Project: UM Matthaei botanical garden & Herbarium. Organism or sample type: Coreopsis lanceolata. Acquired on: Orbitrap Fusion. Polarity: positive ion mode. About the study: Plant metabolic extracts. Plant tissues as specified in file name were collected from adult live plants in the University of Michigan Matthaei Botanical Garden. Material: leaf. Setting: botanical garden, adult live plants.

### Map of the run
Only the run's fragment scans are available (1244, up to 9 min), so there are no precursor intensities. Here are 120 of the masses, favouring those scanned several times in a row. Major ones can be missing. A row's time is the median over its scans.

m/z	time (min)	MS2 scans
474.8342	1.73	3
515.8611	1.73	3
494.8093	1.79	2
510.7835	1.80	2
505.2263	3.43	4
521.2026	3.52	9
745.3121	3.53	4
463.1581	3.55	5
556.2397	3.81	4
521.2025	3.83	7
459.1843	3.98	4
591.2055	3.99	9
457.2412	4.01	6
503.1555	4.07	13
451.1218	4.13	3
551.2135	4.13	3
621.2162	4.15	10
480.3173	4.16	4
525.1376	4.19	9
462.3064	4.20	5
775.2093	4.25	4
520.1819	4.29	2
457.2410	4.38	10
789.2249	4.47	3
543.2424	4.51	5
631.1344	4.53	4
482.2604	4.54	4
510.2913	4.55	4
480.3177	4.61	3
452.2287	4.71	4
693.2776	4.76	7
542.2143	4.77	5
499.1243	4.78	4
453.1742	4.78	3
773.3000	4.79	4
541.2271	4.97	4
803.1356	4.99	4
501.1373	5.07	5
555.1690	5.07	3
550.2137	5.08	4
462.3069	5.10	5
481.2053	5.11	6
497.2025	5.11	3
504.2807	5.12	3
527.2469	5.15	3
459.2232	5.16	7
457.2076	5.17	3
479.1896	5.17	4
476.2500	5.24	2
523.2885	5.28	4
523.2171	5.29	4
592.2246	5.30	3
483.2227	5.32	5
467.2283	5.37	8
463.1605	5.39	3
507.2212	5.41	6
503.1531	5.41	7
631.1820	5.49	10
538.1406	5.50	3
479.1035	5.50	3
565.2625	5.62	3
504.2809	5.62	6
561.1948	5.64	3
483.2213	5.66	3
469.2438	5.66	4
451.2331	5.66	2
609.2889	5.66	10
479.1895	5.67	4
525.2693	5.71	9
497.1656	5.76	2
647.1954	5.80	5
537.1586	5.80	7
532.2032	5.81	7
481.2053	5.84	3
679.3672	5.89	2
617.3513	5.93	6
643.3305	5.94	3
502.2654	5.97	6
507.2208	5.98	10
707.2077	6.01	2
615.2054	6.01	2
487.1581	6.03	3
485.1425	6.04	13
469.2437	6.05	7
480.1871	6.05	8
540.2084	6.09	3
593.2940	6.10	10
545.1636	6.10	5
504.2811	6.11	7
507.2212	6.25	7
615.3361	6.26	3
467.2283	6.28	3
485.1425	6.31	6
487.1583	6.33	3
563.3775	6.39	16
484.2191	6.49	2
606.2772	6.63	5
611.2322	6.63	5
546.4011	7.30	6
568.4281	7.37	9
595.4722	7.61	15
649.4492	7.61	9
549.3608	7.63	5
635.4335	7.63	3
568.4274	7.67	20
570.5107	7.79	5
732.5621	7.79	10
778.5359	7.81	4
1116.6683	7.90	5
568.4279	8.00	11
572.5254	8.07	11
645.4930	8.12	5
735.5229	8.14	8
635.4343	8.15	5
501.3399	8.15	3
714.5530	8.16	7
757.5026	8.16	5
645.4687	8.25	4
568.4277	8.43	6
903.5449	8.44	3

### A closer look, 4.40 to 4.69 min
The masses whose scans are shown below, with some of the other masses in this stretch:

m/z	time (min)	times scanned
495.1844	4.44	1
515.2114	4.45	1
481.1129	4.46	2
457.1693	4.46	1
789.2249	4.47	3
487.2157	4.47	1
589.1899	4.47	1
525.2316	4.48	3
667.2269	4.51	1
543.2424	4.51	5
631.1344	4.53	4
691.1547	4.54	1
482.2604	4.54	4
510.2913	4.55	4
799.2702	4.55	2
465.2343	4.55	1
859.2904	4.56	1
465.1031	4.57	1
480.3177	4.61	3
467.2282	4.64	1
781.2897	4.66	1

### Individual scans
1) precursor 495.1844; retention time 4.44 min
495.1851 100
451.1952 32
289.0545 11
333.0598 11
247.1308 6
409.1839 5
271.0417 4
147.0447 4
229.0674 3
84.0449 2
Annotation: Ion C22H32NaO11+, likely [M+Na]+ of C22H32O11; structure open. Estimated probability 0.95.
Fragment ions:
- 147.0447 C9H7O2+
- 247.1308 C13H20NaO3+
- 271.0417 C9H12NaO8+
- 333.0598 C14H14NaO8+
- 409.1839 C19H30NaO8+ loss of C3H2O3
- 451.1952 C21H32NaO9+ loss of CO2
- 495.1851 C22H32NaO11+ (precursor)

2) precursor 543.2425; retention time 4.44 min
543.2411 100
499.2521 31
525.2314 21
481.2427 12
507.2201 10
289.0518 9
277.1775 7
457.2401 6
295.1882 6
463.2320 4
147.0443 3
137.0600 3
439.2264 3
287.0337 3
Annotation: Ion C24H40NaO12+, likely [M+Na]+ of C24H40O12; structure open. Estimated probability 0.90.
Fragment ions:
- 137.0600 C8H9O2+
- 147.0443 C9H7O2+
- 277.1775 C15H26NaO3+
- 295.1882 C15H28NaO4+
- 457.2401 C21H38NaO9+ loss of C3H2O3
- 463.2320 C23H36NaO8+ loss of CH4O4
- 481.2427 C23H38NaO9+ loss of CH2O3
- 499.2521 C23H40NaO10+ loss of CO2
- 525.2314 C24H38NaO11+ loss of H2O
- 543.2411 C24H40NaO12+ (precursor)

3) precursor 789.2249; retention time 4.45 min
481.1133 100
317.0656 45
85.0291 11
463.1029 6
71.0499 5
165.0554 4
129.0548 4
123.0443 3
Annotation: Ion C37H41O19+, likely [M+H]+ of C37H40O19; structure open. Estimated probability 0.90.
Fragment ions:
- 71.0499 C4H7O+
- 85.0291 C4H5O2+
- 317.0656 C16H13O7+
- 463.1029 C25H19O9+
- 481.1133 C25H21O10+

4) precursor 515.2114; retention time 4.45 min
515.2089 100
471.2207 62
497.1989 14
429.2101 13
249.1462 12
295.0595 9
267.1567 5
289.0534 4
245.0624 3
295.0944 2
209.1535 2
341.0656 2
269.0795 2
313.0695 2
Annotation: Ion C22H36NaO12+, likely [M+Na]+ of C22H36O12; structure open. Estimated probability 0.93.
Fragment ions:
- 245.0624 C8H14NaO7+
- 249.1462 C13H22NaO3+
- 267.1567 C13H24NaO4+
- 289.0534 C9H14NaO9+
- 429.2101 C19H34NaO9+ loss of C3H2O3
- 471.2207 C21H36NaO10+ loss of CO2
- 497.1989 C22H34NaO11+ loss of H2O
- 515.2089 C22H36NaO12+ (precursor)

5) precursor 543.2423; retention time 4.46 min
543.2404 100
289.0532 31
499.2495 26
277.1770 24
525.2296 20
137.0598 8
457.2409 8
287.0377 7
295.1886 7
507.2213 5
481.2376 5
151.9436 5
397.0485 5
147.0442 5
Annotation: Ion C24H40NaO12+, likely [M+Na]+ of C24H40O12; structure open. Estimated probability 0.90.
Fragment ions:
- 137.0598 C8H9O2+
- 147.0442 C9H7O2+
- 277.1770 C15H26NaO3+
- 287.0377 C9H12NaO9+
- 289.0532 C9H14NaO9+
- 295.1886 C15H28NaO4+
- 457.2409 C21H38NaO9+ loss of C3H2O3
- 525.2296 C24H38NaO11+ loss of H2O
- 543.2404 C24H40NaO12+ (precursor)

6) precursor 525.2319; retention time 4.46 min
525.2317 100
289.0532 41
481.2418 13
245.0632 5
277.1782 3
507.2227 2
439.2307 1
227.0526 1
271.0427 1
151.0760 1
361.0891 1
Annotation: Ion C24H38NaO11+, likely [M+Na]+ of C24H38O11; structure open. Estimated probability 0.93.
Fragment ions:
- 245.0632 C8H14NaO7+
- 277.1782 C15H26NaO3+
- 289.0532 C9H14NaO9+
- 481.2418 C23H38NaO9+ loss of CO2
- 507.2227 C24H36NaO10+ loss of H2O
- 525.2317 C24H38NaO11+ (precursor)

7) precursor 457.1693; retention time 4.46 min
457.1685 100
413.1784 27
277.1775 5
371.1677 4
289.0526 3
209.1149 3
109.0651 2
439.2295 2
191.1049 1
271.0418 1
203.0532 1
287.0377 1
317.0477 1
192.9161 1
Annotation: Ion C19H30NaO11+, likely [M+Na]+ of C19H30O11; structure open. Estimated probability 0.87.
Fragment ions:
- 109.0651 C7H9O+
- 191.1049 C10H16NaO2+
- 203.0532 C6H12NaO6+
- 209.1149 C10H18NaO3+
- 271.0418 C9H12NaO8+
- 277.1775 C15H26NaO3+
- 289.0526 C9H14NaO9+
- 371.1677 C16H28NaO8+ loss of C3H2O3
- 413.1784 C18H30NaO9+ loss of CO2
- 457.1685 C19H30NaO11+ (precursor)

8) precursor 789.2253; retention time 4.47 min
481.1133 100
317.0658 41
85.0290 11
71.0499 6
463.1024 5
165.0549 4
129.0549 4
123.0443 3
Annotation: Ion C37H41O19+, likely [M+H]+ of C37H40O19; structure open. Estimated probability 0.90.
Fragment ions:
- 71.0499 C4H7O+
- 85.0290 C4H5O2+
- 129.0549 C6H9O3+
- 165.0549 C9H9O3+
- 317.0658 C16H13O7+
- 463.1024 C25H19O9+
- 481.1133 C25H21O10+

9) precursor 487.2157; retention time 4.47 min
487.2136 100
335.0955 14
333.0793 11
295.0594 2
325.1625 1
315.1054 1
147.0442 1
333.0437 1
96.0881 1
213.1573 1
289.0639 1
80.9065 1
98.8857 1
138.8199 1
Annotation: [M+Na]+ of C21H36O11; a weak lead is C=CC(C)(CCC=C(C)CO)OC1OC(COC2OCC(O)C(O)C2O)C(O)C(O)C1O or something close to it. Estimated probability 0.51. Class: Fatty Acyls.
Possible structures for C21H36O11 [M+Na]+ (probability):
- C=CC(C)(CCC=C(C)CO)OC1OC(COC2OCC(O)C(O)C2O)C(O)C(O)C1O 0.17
- not listed 0.83
Fragment ions:
- 147.0442 C9H7O2+
- 315.1054 C12H20NaO8+
- 325.1625 C15H26NaO6+
- 333.0437 C10H14NaO11+
- 333.0793 C11H18NaO10+
- 335.0955 C11H20NaO10+
- 487.2136 C21H36NaO11+ (precursor)

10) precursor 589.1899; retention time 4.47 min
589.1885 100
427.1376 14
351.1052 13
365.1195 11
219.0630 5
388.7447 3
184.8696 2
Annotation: Ion C27H34NaO13+, likely [M+Na]+ of C27H34O13; structure open. Estimated probability 0.98.
Fragment ions:
- 219.0630 C10H12NaO4+
- 351.1052 C15H20NaO8+
- 365.1195 C16H22NaO8+
- 427.1376 C21H24NaO8+
- 589.1885 C27H34NaO13+ (precursor)

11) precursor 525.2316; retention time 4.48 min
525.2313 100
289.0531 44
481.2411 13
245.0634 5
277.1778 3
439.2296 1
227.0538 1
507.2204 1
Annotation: Ion C24H38NaO11+, likely [M+Na]+ of C24H38O11; structure open. Estimated probability 0.94.
Fragment ions:
- 245.0634 C8H14NaO7+
- 277.1778 C15H26NaO3+
- 289.0531 C9H14NaO9+
- 481.2411 C23H38NaO9+ loss of CO2
- 525.2313 C24H38NaO11+ (precursor)

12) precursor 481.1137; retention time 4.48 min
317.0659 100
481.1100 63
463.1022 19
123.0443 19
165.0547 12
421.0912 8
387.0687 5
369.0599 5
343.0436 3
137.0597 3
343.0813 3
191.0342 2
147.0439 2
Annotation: Small ions: 123.0443 C7H7O2+. No confident formula. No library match.

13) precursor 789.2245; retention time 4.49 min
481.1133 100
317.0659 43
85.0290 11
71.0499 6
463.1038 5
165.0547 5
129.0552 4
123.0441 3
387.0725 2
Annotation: Ion C37H41O19+, likely [M+H]+ of C37H40O19; structure open. Estimated probability 0.90.
Fragment ions:
- 71.0499 C4H7O+
- 85.0290 C4H5O2+
- 165.0547 C9H9O3+
- 317.0659 C16H13O7+
- 463.1038 C25H19O9+
- 481.1133 C25H21O10+

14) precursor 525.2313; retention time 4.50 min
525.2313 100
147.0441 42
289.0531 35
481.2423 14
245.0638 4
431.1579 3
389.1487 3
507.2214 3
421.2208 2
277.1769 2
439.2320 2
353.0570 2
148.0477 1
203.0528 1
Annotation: Tentative composition C24H38NaO11+. Estimated probability 0.51.
Fragment ions:
- 147.0441 C9H7O2+
- 245.0638 C8H14NaO7+
- 277.1769 C15H26NaO3+
- 289.0531 C9H14NaO9+
- 431.1579 C19H27O11+ loss of C5H11Na
- 481.2423 C23H38NaO9+ loss of CO2
- 507.2214 C24H36NaO10+ loss of H2O
- 525.2313 C24H38NaO11+ (precursor)

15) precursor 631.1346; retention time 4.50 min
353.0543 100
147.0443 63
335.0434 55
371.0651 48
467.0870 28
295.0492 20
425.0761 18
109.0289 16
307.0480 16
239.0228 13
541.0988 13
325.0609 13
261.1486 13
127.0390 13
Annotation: Small ions: 109.0289 C6H5O2+. No confident formula. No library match.

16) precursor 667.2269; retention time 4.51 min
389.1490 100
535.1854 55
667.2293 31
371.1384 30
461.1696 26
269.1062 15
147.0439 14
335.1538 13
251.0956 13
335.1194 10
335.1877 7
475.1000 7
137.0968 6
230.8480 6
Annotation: Precursor loses C5H8O4 to 535.1854. Small ions: 137.0968 C9H13O+. No confident formula. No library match.

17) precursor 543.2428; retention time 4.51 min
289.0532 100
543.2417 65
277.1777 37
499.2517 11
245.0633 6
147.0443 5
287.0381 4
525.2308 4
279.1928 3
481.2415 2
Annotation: Ion C24H40NaO12+, likely [M+Na]+ of C24H40O12; structure open. Estimated probability 0.94.
Fragment ions:
- 147.0443 C9H7O2+
- 245.0633 C8H14NaO7+
- 277.1777 C15H26NaO3+
- 287.0381 C9H12NaO9+
- 289.0532 C9H14NaO9+
- 499.2517 C23H40NaO10+ loss of CO2
- 525.2308 C24H38NaO11+ loss of H2O
- 543.2417 C24H40NaO12+ (precursor)

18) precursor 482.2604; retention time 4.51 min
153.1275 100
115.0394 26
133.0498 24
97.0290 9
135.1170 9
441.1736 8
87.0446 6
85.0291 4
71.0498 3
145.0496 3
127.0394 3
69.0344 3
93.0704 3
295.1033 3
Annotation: Comes out with scan 9, and the two masses fit one molecule, C21H36O11, as [M+Na]+ there and [M+NH4]+ here. That would make the ion C21H40NO11+.
Possible structures for C21H36O11 [M+NH4]+ (probability):
- C=CC1(C)CCC(C(C)(C)OC2OC(COC3OCC(O)(CO)C3O)C(O)C(O)C2O)O1 0.13
- CC1(C)C2CCC(O)(COC3OC(COC4OCC(O)(CO)C4O)C(O)C(O)C3O)C1C2 0.04
- CC1(C)OC2(C)CCC1CC2OC1OC(COC2OCC(O)(CO)C2O)C(O)C(O)C1O 0.04
- Linalool oxide D 3-[apiosyl-(1->6)-glucoside], C=CC1(C)CCC(OC2OC(COC3OCC(O)(CO)C3O)C(O)C(O)C2O)C(C)(C)O1 0.04
- not listed 0.75
Fragment ions:
- 85.0291 C4H5O2+
- 87.0446 C4H7O2+
- 97.0290 C5H5O2+
- 115.0394 C5H7O3+
- 133.0498 C5H9O4+
- 135.1170 C10H15+
- 153.1275 C10H17O+

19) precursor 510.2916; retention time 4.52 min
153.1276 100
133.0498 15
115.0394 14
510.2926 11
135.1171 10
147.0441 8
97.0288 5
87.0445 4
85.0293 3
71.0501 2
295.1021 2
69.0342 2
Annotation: Tentative composition C23H44NO11+. Estimated probability 0.61.
Fragment ions:
- 97.0288 C5H5O2+
- 115.0394 C5H7O3+
- 133.0498 C5H9O4+
- 135.1171 C10H15+
- 147.0441 C9H7O2+
- 153.1276 C10H17O+
- 510.2926 C23H44NO11+ (precursor)

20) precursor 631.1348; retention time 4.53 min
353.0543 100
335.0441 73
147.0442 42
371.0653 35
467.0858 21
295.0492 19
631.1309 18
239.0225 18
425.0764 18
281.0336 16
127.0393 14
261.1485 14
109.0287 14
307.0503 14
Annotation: Small ions: 127.0393 C6H7O3+, 109.0287 C6H5O2+. No confident formula. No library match.

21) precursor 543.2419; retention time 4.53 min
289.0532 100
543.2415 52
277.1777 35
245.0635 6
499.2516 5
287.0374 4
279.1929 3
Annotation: Ion C24H40NaO12+, likely [M+Na]+ of C24H40O12; structure open. Estimated probability 0.94.
Fragment ions:
- 245.0635 C8H14NaO7+
- 277.1777 C15H26NaO3+
- 287.0374 C9H12NaO9+
- 289.0532 C9H14NaO9+
- 499.2516 C23H40NaO10+ loss of CO2
- 543.2415 C24H40NaO12+ (precursor)

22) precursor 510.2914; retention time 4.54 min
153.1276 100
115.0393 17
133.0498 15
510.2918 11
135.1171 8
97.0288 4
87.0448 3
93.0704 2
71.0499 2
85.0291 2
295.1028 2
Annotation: Tentative composition C23H44NO11+. Estimated probability 0.61.
Fragment ions:
- 97.0288 C5H5O2+
- 115.0393 C5H7O3+
- 133.0498 C5H9O4+
- 135.1171 C10H15+
- 153.1276 C10H17O+
- 510.2918 C23H44NO11+ (precursor)

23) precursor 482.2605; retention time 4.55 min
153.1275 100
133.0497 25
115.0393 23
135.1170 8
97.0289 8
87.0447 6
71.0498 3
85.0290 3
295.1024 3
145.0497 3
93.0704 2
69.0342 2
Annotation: Comes out with scan 9, and the two masses fit one molecule, C21H36O11, as [M+Na]+ there and [M+NH4]+ here. That would make the ion C21H40NO11+.
Possible structures for C21H36O11 [M+NH4]+ (probability):
- C=CC1(C)CCC(C(C)(C)OC2OC(COC3OCC(O)(CO)C3O)C(O)C(O)C2O)O1 0.13
- CC1(C)C2CCC(O)(COC3OC(COC4OCC(O)(CO)C4O)C(O)C(O)C3O)C1C2 0.04
- CC1(C)OC2(C)CCC1CC2OC1OC(COC2OCC(O)(CO)C2O)C(O)C(O)C1O 0.04
- Linalool oxide D 3-[apiosyl-(1->6)-glucoside], C=CC1(C)CCC(OC2OC(COC3OCC(O)(CO)C3O)C(O)C(O)C2O)C(C)(C)O1 0.04
- not listed 0.75
Fragment ions:
- 87.0447 C4H7O2+
- 97.0289 C5H5O2+
- 115.0393 C5H7O3+
- 133.0497 C5H9O4+
- 135.1170 C10H15+
- 153.1275 C10H17O+

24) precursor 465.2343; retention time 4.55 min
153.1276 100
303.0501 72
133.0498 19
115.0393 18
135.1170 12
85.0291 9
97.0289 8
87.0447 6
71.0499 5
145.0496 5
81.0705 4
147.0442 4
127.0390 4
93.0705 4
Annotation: Composition C21H37O11+; not identified further. Estimated probability 1.00.
Fragment ions:
- 71.0499 C4H7O+
- 81.0705 C6H9+
- 85.0291 C4H5O2+
- 87.0447 C4H7O2+
- 97.0289 C5H5O2+
- 115.0393 C5H7O3+
- 133.0498 C5H9O4+
- 135.1170 C10H15+
- 145.0496 C6H9O4+
- 153.1276 C10H17O+

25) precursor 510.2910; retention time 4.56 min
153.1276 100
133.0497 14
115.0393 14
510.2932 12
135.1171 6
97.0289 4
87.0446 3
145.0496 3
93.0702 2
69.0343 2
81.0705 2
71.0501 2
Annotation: Tentative composition C23H44NO11+. Estimated probability 0.61.
Fragment ions:
- 115.0393 C5H7O3+
- 133.0497 C5H9O4+
- 135.1171 C10H15+
- 153.1276 C10H17O+
- 510.2932 C23H44NO11+ (precursor)

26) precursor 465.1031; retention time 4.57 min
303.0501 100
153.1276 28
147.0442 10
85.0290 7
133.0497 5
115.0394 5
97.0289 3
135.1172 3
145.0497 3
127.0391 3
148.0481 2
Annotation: C21H20O12, [M+H]+: Hyperoside or an isomer (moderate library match). O=c1c(OC2OC(CO)C(O)C(O)C2O)c(-c2ccc(O)c(O)c2)oc2cc(O)cc(O)c12 Alternative with the same formula: Isoquercitroside (O=c1c(OC2OC(C(O)CO)C(O)C2O)c(-c2ccc(O)c(O)c2)oc2cc(O)cc(O)c12). Class: Phenylpropanoids and polyketides / Flavonoids.
Fragment ions:
- 85.0290 C4H5O2+
- 97.0289 C5H5O2+
- 127.0391 C6H7O3+
- 145.0497 C6H9O4+
- 303.0501 C15H11O7+

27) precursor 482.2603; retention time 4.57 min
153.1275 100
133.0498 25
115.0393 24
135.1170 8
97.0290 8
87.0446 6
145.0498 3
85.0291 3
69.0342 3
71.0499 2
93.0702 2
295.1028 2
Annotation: Appears at about the same time as scan 9, and together they fit one molecule, C21H36O11, as [M+Na]+ there and [M+NH4]+ here. The ion is then C21H40NO11+.
Possible structures for C21H36O11 [M+NH4]+ (probability):
- C=CC1(C)CCC(C(C)(C)OC2OC(COC3OCC(O)(CO)C3O)C(O)C(O)C2O)O1 0.13
- CC1(C)C2CCC(O)(COC3OC(COC4OCC(O)(CO)C4O)C(O)C(O)C3O)C1C2 0.04
- CC1(C)OC2(C)CCC1CC2OC1OC(COC2OCC(O)(CO)C2O)C(O)C(O)C1O 0.04
- Linalool oxide D 3-[apiosyl-(1->6)-glucoside], C=CC1(C)CCC(OC2OC(COC3OCC(O)(CO)C3O)C(O)C(O)C2O)C(C)(C)O1 0.04
- not listed 0.75
Fragment ions:
- 87.0446 C4H7O2+
- 97.0290 C5H5O2+
- 115.0393 C5H7O3+
- 133.0498 C5H9O4+
- 135.1170 C10H15+
- 153.1275 C10H17O+

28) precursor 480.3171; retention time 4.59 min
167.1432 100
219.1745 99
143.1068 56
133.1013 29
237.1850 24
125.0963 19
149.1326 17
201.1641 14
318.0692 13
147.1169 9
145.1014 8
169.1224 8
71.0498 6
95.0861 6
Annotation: Ion C23H46NO9+, likely [M+NH4]+ of C23H42O9; structure open. Estimated probability 0.94.
Fragment ions:
- 71.0498 C4H7O+
- 95.0861 C7H11+
- 125.0963 C8H13O+
- 133.1013 C10H13+
- 143.1068 C8H15O2+
- 145.1014 C11H13+
- 147.1169 C11H15+
- 149.1326 C11H17+
- 167.1432 C11H19O+
- 169.1224 C10H17O2+
- 201.1641 C15H21+
- 219.1745 C15H23O+
- 237.1850 C15H25O2+

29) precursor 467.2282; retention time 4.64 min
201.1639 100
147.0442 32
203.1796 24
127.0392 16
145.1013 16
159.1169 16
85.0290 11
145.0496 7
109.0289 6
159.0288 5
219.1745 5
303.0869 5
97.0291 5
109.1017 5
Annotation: C24H35O9+ fits the precursor's mass; [M+H]+ of C24H34O9. Structure not assigned.
Fragment ions:
- 85.0290 C4H5O2+
- 97.0291 C5H5O2+
- 109.0289 C6H5O2+
- 109.1017 C8H13+
- 127.0392 C6H7O3+
- 145.0496 C6H9O4+
- 145.1013 C11H13+
- 147.0442 C9H7O2+
- 159.0288 C6H7O5+
- 159.1169 C12H15+
- 201.1639 C15H21+
- 203.1796 C15H23+
- 219.1745 C15H23O+

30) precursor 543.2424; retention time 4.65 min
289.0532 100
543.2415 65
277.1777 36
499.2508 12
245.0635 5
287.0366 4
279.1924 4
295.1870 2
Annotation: Ion C24H40NaO12+, likely [M+Na]+ of C24H40O12; structure open. Estimated probability 0.94.
Fragment ions:
- 245.0635 C8H14NaO7+
- 277.1777 C15H26NaO3+
- 287.0366 C9H12NaO9+
- 289.0532 C9H14NaO9+
- 499.2508 C23H40NaO10+ loss of CO2
- 543.2415 C24H40NaO12+ (precursor)

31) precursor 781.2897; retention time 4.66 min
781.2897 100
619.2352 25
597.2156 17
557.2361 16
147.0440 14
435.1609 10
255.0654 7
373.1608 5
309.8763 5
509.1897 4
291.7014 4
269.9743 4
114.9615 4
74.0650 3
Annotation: Ion C35H50NaO18+, likely [M+Na]+ of C35H50O18; structure open. Estimated probability 0.77.
Fragment ions:
- 147.0440 C9H7O2+
- 255.0654 C15H11O4+
- 373.1608 C28H21O+
- 509.1897 C21H33O14+
- 557.2361 C28H38NaO10+
- 597.2156 C26H38NaO14+
- 619.2352 C29H40NaO13+
- 781.2897 C35H50NaO18+ (precursor)

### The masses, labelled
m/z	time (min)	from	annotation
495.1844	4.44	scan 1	probably C22H32O11 [M+Na]+
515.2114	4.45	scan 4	probably C22H36O12 [M+Na]+
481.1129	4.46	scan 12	unlabelled
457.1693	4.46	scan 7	probably C19H30O11 [M+Na]+
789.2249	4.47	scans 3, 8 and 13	probably C37H40O19 [M+H]+
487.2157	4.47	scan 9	tentatively C=CC(C)(CCC=C(C)CO)OC1OC(COC2OCC(O)C(O)C2O)C(O)C(O)C1O or an isomer, C21H36O11 [M+Na]+
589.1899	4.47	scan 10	probably C27H34O13 [M+Na]+
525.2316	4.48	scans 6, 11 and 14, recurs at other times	probably C24H38O11 [M+Na]+ (perhaps background, or a peak's tail)
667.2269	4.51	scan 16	unlabelled
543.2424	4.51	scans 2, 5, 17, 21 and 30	probably C24H40O12 [M+Na]+
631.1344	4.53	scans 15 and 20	unlabelled
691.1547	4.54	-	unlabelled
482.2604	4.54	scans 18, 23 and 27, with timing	probably [M+NH4]+ of the molecule that gives 487.2157 (C21H36O11)
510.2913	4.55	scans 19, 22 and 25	tentatively C23H44NO11+
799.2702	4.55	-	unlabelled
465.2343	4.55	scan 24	C21H37O11+
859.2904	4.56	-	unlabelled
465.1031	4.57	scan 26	tentatively Hyperoside or an isomer, C21H20O12 [M+H]+
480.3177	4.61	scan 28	probably C23H42O9 [M+NH4]+
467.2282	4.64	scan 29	probably C24H34O9 [M+H]+
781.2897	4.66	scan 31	probably C35H50O18 [M+Na]+

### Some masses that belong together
- At 4.47 min, 2 masses probably come from one molecule, tentatively C=CC(C)(CCC=C(C)CO)OC1OC(COC2OCC(O)C(O)C2O)C(O)C(O)C1O or an isomer (C21H36O11): 487.2157 [M+Na]+ and 482.2604 [M+NH4]+.